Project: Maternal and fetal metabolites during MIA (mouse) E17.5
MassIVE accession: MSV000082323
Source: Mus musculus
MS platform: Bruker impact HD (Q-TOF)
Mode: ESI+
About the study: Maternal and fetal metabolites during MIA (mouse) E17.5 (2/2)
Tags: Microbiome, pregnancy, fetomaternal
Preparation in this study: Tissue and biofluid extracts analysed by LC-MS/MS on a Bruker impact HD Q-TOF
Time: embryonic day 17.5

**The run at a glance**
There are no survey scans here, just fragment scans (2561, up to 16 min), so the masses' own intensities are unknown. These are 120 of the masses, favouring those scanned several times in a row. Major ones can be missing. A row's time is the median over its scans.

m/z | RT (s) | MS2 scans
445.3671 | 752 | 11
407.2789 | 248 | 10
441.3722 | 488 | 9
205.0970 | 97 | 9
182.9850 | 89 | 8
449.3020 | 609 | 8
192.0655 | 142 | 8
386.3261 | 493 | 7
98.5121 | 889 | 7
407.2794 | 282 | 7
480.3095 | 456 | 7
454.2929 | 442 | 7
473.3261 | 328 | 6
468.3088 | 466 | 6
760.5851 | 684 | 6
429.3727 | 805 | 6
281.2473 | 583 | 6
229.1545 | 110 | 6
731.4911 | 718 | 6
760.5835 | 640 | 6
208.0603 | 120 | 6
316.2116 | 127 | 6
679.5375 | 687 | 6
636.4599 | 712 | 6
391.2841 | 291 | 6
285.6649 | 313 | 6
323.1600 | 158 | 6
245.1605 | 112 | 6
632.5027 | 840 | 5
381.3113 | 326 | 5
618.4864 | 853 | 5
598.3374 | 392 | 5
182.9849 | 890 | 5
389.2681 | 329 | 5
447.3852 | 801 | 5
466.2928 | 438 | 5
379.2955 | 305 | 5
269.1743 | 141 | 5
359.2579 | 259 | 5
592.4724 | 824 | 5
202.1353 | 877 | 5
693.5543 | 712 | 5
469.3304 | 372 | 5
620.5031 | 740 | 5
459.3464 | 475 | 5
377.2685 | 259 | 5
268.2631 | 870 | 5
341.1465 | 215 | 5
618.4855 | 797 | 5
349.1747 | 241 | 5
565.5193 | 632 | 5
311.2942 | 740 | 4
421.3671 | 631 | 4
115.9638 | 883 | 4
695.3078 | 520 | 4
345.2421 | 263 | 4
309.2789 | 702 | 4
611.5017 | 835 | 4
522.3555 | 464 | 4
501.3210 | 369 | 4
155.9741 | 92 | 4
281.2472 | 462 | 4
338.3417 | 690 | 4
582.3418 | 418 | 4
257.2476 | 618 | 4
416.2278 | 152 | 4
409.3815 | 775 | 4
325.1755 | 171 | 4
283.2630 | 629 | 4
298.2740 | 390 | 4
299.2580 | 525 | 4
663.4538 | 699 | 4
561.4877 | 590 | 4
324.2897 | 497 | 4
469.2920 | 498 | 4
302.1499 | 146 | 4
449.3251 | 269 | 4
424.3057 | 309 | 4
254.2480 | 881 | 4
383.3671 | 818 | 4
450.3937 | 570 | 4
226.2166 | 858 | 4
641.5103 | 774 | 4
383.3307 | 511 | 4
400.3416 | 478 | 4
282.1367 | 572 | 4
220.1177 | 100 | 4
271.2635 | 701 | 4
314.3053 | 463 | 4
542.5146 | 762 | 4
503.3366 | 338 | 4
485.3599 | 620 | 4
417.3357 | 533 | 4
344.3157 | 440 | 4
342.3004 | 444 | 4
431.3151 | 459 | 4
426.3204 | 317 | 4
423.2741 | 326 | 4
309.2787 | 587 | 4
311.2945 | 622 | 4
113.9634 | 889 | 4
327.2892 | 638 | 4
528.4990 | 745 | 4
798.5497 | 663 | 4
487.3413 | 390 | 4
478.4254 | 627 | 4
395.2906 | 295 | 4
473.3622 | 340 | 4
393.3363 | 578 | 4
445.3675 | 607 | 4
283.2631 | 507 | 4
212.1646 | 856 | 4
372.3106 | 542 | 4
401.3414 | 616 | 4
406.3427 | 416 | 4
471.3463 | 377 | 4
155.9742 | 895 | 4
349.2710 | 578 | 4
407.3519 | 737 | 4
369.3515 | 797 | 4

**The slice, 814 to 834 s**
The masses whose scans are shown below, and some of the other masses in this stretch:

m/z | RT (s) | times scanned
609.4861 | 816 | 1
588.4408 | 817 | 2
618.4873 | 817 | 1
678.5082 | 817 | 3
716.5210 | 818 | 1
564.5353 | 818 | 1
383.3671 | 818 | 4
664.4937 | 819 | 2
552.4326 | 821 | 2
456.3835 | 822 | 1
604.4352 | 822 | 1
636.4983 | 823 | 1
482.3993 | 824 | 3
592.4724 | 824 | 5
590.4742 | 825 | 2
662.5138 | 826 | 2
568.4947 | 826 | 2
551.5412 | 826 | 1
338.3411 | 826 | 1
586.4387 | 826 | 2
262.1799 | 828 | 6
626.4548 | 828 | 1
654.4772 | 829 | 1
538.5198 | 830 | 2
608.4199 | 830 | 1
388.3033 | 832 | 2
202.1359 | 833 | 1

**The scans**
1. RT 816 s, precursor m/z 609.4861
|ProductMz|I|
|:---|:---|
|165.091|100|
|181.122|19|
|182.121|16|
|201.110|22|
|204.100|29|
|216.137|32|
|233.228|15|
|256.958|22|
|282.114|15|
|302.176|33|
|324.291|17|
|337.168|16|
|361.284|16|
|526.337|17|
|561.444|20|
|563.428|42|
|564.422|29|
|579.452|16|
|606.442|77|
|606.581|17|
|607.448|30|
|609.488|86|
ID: No confident formula. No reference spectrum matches.

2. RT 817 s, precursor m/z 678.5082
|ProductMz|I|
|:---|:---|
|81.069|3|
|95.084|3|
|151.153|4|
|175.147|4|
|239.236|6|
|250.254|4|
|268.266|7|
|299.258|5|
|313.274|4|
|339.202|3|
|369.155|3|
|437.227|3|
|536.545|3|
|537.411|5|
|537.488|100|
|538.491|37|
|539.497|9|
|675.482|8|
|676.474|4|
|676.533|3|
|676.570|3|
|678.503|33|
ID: PE 31:0, C36H72NO8P, [M+H]+; phosphatidylethanolamine by its class-specific fragments.
Fragment ions: m/z 175.147 C13H19+; m/z 299.258 C18H35O3+; m/z 537.488 C34H65O4+; m/z 678.503 C36H73NO8P+ (precursor)

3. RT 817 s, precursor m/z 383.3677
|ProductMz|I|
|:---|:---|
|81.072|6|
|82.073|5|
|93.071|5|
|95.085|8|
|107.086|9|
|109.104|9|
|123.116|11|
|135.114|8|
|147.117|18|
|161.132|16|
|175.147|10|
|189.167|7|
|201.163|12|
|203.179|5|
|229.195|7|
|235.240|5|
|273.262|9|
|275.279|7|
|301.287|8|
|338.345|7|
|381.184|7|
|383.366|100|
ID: Ion formula probably C28H47+.

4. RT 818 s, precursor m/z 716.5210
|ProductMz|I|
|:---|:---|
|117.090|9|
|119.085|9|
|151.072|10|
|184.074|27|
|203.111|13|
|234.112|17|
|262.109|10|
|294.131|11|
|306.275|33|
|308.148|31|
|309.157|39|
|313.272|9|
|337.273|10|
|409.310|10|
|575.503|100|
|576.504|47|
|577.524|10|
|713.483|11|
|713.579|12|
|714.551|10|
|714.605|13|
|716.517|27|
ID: The ion is C39H75NO8P+. Estimated probability 0.99. Class: Glycerophospholipids.
Fragment ions: m/z 117.090 C6H13O2+; m/z 119.085 C9H11+; m/z 184.074 C5H15NO4P+; m/z 234.112 C13H16NO3+; m/z 308.148 C16H22NO5+; m/z 309.157 C16H23NO5+•; m/z 337.273 C21H37O3+; m/z 575.503 C37H67O4+; m/z 716.517 C39H75NO8P+ (precursor)

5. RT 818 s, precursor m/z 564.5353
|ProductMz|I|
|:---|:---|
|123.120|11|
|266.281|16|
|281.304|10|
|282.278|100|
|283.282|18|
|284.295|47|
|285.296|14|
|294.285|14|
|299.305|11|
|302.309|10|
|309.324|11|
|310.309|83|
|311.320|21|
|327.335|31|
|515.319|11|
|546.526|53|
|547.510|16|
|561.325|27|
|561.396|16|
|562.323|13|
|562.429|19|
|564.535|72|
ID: The ion is C36H70NO3+.

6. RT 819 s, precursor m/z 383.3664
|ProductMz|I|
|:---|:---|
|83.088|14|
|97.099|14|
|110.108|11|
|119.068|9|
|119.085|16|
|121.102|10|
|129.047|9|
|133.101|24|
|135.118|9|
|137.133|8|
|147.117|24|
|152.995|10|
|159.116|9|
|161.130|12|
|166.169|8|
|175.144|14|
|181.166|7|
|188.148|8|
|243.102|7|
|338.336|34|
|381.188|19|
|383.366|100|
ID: The ion is C28H47+. A better scan would help confirm this.

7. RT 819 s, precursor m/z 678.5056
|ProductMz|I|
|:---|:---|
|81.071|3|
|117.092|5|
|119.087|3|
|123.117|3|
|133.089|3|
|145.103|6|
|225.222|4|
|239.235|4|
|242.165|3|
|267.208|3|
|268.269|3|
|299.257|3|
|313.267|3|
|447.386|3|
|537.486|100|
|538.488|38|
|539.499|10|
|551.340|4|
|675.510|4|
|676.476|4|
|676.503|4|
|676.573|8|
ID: [M+H]+ of PE 31:0, C36H72NO8P (rule-based lipid annotation).
Fragment ions: m/z 225.222 C15H29O+; m/z 537.486 C34H65O4+

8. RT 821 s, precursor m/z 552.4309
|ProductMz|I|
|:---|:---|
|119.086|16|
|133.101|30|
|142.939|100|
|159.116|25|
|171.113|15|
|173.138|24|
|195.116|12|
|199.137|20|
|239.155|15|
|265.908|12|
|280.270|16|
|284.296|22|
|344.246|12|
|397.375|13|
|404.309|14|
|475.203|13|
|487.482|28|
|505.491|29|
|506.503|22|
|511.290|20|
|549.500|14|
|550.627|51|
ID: Low-mass fragments fit 133.101 C10H13+. No confident formula. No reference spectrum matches.

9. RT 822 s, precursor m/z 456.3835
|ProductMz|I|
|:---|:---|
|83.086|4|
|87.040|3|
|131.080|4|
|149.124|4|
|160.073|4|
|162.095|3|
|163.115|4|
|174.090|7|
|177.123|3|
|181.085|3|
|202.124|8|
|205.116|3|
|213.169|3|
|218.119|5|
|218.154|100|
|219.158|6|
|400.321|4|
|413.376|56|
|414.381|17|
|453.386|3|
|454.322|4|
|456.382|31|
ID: Ion formula probably C30H50NO2+. Estimated probability 0.82.
Fragment ions: m/z 174.090 C11H12NO+; m/z 218.154 C14H20NO+; m/z 400.321 C26H42NO2+; m/z 413.376 C29H49O+; m/z 456.382 C30H50NO2+ (precursor)

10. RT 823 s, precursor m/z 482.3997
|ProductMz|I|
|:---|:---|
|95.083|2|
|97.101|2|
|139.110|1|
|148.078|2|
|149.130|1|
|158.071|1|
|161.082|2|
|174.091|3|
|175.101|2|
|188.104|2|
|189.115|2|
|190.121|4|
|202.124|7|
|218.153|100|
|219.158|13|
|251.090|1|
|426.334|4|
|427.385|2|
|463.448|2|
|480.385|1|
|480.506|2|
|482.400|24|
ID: Formula candidates: C32H52NO2+ 0.27. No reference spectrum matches.

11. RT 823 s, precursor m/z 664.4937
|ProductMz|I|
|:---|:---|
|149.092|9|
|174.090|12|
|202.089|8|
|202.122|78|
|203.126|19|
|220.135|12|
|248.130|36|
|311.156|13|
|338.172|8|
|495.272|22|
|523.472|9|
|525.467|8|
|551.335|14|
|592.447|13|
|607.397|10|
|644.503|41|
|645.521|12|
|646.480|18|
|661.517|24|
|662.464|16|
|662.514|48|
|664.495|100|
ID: Low-mass fragments fit 149.092 C5H13N2O3+. No confident formula. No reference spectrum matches.

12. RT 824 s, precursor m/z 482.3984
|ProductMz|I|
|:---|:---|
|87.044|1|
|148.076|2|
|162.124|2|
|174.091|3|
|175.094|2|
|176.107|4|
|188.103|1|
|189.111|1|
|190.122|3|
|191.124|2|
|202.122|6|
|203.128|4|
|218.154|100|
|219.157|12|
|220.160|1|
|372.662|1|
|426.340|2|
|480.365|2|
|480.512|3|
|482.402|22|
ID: Formula candidates: C32H52NO2+ 0.78. Top candidate: [M+H]+ of C32H51NO2. If C32H52NO2+: assigned product ions: 218.154 C14H20NO+, 202.122 C13H16NO+. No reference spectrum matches.

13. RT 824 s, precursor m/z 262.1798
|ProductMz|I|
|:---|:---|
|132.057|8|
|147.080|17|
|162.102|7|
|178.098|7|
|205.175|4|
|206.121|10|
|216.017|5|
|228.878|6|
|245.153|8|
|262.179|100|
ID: The ion is C16H24NO2+. Estimated probability 0.94.
Fragment ions: m/z 132.057 C9H8O+•; m/z 147.080 C10H11O+; m/z 178.098 C11H14O2+•; m/z 245.153 C16H21O2+; m/z 262.179 C16H24NO2+ (precursor)

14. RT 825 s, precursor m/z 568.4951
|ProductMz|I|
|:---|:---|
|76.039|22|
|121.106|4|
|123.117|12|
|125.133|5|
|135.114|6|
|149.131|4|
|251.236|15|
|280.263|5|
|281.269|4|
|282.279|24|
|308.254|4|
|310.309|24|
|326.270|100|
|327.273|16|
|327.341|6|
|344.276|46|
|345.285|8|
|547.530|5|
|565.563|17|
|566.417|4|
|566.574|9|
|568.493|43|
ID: Ion formula probably C34H66NO5+. A better scan would help confirm this.

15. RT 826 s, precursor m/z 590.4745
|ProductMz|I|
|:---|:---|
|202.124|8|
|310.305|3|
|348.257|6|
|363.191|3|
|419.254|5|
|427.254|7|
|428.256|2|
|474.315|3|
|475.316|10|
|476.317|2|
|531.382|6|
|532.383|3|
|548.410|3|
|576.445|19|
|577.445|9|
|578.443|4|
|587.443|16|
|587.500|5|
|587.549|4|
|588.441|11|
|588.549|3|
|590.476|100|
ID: The ion is C34H65NNaO5+. This ion alone may not settle the call.

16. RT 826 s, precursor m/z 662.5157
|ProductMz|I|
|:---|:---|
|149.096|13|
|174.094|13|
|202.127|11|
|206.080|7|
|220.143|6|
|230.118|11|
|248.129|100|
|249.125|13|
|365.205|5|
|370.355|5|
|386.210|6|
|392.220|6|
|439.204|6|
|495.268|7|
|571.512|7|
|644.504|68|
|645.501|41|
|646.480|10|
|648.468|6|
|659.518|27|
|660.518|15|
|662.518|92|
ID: Losses from the precursor: H2O to 644.504. Low-mass fragments fit 149.096 C10H13O+. No confident formula. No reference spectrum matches.

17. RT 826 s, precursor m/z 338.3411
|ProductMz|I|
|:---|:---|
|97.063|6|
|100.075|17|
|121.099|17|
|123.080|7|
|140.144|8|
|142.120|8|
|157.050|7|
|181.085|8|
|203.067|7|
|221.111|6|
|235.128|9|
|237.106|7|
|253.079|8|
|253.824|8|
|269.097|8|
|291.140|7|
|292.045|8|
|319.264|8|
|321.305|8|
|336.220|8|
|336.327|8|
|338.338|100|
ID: Low-mass fragments fit 123.080 C8H11O+. No confident formula. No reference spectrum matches.

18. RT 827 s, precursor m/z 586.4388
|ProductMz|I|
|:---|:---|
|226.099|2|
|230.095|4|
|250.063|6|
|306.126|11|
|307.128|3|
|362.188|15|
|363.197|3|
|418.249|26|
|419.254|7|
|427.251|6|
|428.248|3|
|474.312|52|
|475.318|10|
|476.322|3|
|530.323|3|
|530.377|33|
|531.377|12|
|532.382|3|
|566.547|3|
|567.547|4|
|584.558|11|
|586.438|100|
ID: Ion C36H61NO3P+, likely [M+H]+ of C36H60NO3P; structure open. Estimated probability 0.80. Class: Benzene and substituted derivatives.
Chance of each structure for C36H60NO3P [M+H]+: 11% CCCCN(CCCC)P(=O)(Oc1ccc(C(C)(C)C)cc1C(C)(C)C)Oc1ccc(C(C)(C)C)cc1C(C)(C)C (in silico); 3% CC(C)(C)c1cc(C(C)(C)C)c(OP(N)(=O)Oc2c(C(C)(C)C)cc(C(C)(C)C)cc2C(C)(C)C)c(C(C)(C)C)c1 (in silico); 86% none of these
Fragment ions: m/z 230.095 C10H17NO3P+; m/z 250.063 C12H13NO3P+; m/z 306.126 C16H21NO3P+; m/z 362.188 C20H29NO3P+; m/z 418.249 C24H37NO3P+; m/z 474.312 C28H45NO3P+; m/z 530.377 C32H53NO3P+; m/z 586.438 C36H61NO3P+ (precursor)

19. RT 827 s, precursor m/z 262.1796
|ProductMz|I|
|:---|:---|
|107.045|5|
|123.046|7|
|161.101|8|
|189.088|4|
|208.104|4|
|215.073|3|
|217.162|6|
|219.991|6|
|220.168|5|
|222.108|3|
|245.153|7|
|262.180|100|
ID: Ion formula probably C16H24NO2+.

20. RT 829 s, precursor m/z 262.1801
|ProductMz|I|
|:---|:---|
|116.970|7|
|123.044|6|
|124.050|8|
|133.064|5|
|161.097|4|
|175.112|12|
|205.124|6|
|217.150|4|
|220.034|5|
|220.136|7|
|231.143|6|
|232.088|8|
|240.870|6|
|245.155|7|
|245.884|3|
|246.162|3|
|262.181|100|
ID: The ion is C16H24NO2+.

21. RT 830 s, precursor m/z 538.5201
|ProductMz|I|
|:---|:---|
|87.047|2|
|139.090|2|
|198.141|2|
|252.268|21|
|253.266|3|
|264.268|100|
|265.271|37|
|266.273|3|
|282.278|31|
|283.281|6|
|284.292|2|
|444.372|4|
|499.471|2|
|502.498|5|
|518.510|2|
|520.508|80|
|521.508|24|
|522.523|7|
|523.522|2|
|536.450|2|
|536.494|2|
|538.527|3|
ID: Lipid: Cer 18:1;O2/16:0 (C34H67NO3, [M+H]+).
Fragment ions: m/z 252.268 C17H34N+; m/z 264.268 C18H34N+; m/z 282.278 C18H36NO+; m/z 502.498 C34H64NO+; m/z 520.508 C34H66NO2+

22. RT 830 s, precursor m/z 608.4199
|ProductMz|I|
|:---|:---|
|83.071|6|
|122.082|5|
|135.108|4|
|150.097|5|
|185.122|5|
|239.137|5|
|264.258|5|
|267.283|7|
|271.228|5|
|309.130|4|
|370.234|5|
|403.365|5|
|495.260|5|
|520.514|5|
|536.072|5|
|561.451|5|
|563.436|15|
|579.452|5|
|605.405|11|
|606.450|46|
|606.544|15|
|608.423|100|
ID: Elutes with scan 18, and together they fit one molecule, C36H60NO3P, as [M+H]+ there and [M+Na]+ here. The ion is then C36H60NNaO3P+.

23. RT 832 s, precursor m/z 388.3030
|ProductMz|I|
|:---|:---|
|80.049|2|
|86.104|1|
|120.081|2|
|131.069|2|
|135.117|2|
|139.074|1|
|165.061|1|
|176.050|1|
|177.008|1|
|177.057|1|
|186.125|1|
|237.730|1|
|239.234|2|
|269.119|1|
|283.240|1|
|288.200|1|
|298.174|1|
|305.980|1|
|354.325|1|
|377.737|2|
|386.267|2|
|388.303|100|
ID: Low-mass fragments fit 135.117 C10H15+, 120.081 C8H10N+. No confident formula. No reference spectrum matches.

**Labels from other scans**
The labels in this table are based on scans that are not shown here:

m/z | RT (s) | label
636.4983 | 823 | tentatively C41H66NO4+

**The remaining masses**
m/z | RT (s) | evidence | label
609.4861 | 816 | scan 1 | unlabelled
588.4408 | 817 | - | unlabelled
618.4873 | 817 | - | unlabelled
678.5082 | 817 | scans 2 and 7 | PE 31:0, C36H72NO8P [M+H]+
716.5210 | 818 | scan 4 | C39H75NO8P+
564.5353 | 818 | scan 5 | probably C36H70NO3+
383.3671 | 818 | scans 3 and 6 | tentatively C28H47+
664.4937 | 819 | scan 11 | unlabelled
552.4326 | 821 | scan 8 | unlabelled
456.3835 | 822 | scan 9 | tentatively C30H50NO2+
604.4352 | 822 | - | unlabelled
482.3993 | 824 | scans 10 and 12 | unlabelled
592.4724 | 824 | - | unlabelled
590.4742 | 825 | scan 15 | probably C34H65NNaO5+
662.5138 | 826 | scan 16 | unlabelled
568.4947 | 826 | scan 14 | tentatively C34H66NO5+
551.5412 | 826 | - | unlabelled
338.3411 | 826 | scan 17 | unlabelled
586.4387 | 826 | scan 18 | probably C36H60NO3P [M+H]+
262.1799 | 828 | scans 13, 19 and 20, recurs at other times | C16H24NO2+ (perhaps background, or a peak's tail)
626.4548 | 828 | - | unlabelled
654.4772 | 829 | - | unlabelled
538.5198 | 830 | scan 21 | Cer 18:1;O2/16:0, C34H67NO3 [M+H]+
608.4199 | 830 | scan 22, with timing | probably [M+Na]+ of the molecule that gives 586.4387 (C36H60NO3P)
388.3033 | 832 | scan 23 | unlabelled
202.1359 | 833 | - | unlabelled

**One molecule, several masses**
- At 826 s, 2 masses probably come from one molecule, C36H60NO3P: 586.4387 [M+H]+ and 608.4199 [M+Na]+.